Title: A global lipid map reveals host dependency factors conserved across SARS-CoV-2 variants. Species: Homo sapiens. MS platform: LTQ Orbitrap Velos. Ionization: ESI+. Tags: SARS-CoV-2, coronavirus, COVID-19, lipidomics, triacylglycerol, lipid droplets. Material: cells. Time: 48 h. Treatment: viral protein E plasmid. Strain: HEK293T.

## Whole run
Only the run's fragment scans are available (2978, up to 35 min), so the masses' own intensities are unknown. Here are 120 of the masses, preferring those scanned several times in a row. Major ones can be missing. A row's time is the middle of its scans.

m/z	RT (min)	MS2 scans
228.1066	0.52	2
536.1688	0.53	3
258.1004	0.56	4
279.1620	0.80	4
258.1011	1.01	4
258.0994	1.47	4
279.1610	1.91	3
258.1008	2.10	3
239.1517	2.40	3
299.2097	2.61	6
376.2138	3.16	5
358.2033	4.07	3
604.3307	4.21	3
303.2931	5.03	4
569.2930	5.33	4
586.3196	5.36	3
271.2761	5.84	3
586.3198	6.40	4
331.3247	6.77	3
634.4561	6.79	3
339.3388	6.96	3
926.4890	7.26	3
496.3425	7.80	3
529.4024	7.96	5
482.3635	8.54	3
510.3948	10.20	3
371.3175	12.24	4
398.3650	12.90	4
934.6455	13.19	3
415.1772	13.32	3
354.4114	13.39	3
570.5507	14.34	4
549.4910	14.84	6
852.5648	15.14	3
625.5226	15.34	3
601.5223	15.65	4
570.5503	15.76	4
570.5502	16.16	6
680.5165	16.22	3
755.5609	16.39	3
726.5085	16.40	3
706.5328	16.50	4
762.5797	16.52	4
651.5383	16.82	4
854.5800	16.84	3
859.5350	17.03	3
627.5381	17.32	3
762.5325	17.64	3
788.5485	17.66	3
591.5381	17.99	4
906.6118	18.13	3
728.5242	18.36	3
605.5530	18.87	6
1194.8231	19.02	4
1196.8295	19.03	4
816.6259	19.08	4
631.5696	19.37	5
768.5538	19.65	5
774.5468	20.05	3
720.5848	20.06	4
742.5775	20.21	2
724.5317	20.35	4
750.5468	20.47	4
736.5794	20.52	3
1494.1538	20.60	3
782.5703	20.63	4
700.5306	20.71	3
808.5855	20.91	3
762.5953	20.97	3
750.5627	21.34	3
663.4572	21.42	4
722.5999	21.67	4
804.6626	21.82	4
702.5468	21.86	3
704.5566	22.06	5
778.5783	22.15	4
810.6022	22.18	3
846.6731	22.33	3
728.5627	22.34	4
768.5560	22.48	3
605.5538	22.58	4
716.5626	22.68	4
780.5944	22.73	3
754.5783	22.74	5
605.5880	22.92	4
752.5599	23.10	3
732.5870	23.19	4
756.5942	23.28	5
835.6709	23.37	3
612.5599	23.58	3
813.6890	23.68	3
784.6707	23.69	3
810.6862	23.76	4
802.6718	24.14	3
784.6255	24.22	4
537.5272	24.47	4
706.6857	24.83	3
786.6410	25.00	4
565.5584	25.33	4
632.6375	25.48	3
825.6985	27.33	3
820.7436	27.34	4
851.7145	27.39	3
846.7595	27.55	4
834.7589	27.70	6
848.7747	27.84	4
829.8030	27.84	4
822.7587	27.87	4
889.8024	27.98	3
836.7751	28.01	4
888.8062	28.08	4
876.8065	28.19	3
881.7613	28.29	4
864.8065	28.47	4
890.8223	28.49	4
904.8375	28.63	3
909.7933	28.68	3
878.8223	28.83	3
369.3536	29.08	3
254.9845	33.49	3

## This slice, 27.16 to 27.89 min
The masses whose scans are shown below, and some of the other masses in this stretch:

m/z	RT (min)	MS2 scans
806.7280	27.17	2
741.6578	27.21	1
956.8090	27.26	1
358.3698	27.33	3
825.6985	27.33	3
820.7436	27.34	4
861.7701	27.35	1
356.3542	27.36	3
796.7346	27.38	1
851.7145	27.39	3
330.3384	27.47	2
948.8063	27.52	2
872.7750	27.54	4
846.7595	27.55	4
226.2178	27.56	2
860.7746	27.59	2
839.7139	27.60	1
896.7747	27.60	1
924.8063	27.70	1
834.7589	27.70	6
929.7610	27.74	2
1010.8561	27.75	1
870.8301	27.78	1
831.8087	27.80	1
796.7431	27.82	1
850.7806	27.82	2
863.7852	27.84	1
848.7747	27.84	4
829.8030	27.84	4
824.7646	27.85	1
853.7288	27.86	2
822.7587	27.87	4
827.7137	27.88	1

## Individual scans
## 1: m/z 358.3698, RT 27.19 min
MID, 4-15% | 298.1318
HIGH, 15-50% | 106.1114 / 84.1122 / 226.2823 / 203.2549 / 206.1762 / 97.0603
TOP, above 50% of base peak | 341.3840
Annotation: Ion formula probably C22H48NO2+.

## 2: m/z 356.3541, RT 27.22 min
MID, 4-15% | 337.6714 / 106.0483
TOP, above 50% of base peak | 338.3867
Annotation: The ion is C22H46NO2+. Some main peaks are unassigned, so the spectrum may be mixed.

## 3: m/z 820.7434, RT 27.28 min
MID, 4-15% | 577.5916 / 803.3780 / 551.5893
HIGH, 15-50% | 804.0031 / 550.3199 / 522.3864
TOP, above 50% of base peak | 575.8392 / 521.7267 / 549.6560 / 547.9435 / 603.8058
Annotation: Ion formula probably C51H98NO6+. Some main peaks are unassigned, so the spectrum may be mixed.

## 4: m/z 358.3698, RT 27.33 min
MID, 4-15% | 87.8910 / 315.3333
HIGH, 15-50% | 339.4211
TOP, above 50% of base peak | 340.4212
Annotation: Ion formula probably C22H48NO2+.

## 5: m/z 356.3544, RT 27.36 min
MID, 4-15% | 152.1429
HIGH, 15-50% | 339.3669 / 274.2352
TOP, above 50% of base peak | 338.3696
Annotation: Ion formula probably C22H46NO2+. Some main peaks are unassigned, so the spectrum may be mixed.

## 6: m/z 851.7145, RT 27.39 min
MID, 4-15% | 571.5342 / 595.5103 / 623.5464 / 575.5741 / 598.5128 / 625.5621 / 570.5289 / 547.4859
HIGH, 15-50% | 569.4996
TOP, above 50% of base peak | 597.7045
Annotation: The ion is C53H96NaO6+. This scan alone may not settle the call. Some main peaks are unassigned, so the spectrum may be mixed.

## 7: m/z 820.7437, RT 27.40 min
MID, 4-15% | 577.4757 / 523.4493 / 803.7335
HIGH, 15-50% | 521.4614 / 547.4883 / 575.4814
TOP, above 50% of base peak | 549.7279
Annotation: Ion formula probably C51H98NO6+.

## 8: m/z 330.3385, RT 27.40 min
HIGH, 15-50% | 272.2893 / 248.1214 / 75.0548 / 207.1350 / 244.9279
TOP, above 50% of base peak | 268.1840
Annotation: Ion C20H44NO2+, likely [M+NH4]+ of C20H40O2; structure open. Some main peaks are unassigned, so the spectrum may be mixed.

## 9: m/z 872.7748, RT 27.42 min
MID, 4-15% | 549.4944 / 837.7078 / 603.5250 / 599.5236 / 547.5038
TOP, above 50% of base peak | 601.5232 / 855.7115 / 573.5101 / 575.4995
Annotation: Ion C55H102NO6+, likely [M+NH4]+ of C55H98O6; structure open.

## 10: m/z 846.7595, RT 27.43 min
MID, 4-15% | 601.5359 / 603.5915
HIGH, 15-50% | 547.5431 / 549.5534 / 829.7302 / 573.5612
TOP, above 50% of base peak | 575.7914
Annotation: Ion formula probably C53H100NO6+.

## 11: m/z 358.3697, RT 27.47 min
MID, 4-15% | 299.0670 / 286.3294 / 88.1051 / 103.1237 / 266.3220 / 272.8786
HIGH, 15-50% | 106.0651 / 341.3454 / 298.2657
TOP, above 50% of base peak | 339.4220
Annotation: Ion formula probably C22H48NO2+.

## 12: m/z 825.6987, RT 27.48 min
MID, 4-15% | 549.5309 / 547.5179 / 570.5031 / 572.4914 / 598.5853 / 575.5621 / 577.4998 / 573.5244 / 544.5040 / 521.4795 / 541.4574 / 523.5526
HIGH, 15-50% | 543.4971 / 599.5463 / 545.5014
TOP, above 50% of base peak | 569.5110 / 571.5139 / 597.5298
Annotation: The ion is C51H94NaO6+. This scan alone may not settle the call.

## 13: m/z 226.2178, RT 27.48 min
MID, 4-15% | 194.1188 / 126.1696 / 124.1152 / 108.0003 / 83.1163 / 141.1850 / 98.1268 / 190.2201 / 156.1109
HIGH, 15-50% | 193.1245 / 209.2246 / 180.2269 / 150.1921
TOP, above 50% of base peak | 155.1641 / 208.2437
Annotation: Ion formula probably C14H28NO+. This scan alone may not settle the call. Some main peaks are unassigned, so the spectrum may be mixed.

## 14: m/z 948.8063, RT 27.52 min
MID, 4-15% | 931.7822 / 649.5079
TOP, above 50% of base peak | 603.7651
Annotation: Ion formula probably C61H106NO6+.

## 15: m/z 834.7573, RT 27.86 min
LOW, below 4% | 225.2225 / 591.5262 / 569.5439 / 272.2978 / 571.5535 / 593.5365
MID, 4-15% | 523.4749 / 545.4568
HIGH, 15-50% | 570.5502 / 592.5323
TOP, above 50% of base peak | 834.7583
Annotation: Ion formula probably C52H100NO6+. This scan alone may not settle the call. Confidence 0.68.
Peaks: m/z 225.2225 C15H29O+; m/z 523.4749 C33H63O4+; m/z 570.5502 C35H72NO4+; m/z 592.5323 C37H70NO4+; m/z 834.7583 C52H100NO6+ (precursor)

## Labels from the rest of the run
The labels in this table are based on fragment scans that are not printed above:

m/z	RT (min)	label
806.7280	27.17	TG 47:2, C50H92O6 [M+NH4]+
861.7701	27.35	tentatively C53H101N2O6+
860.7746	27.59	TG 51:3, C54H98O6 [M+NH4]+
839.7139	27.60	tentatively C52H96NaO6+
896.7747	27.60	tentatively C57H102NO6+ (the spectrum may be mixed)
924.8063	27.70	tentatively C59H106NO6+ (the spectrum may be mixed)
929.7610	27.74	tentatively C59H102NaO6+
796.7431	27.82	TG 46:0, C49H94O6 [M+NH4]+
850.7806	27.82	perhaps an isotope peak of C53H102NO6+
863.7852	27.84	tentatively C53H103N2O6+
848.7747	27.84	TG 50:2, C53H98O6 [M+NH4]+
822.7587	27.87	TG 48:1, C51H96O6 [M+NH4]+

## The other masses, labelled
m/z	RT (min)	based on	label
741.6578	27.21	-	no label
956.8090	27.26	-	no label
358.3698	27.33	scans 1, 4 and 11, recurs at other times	tentatively C22H48NO2+ (perhaps background, or a peak's tail)
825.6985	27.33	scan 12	probably C51H94NaO6+
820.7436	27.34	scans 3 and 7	tentatively C51H98NO6+ (the spectrum may be mixed)
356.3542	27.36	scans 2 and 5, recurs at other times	probably C22H46NO2+ (the spectrum may be mixed) (perhaps background, or a peak's tail)
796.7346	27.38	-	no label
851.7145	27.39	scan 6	probably C53H96NaO6+ (the spectrum may be mixed)
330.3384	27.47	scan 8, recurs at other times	probably C20H40O2 [M+NH4]+ (the spectrum may be mixed) (perhaps background, or a peak's tail)
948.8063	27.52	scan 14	tentatively C61H106NO6+
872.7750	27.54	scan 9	probably C55H98O6 [M+NH4]+
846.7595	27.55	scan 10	tentatively C53H100NO6+
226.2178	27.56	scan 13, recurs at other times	tentatively C14H28NO+ (the spectrum may be mixed) (perhaps background, or a peak's tail)
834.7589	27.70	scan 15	tentatively C52H100NO6+
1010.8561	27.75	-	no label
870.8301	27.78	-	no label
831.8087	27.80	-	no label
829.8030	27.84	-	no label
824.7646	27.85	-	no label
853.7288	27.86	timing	probably [M+Na]+ of the molecule that gives 848.7747 (TG 50:2)
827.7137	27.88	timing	probably [M+Na]+ of the molecule that gives 822.7587 (TG 48:1)

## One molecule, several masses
- At 27.84 min, 2 masses probably come from one molecule, TG 50:2 (C53H98O6): 848.7747 [M+NH4]+ and 853.7288 [M+Na]+.
- At 27.87 min, 2 masses probably come from one molecule, TG 48:1 (C51H96O6): 822.7587 [M+NH4]+ and 827.7137 [M+Na]+.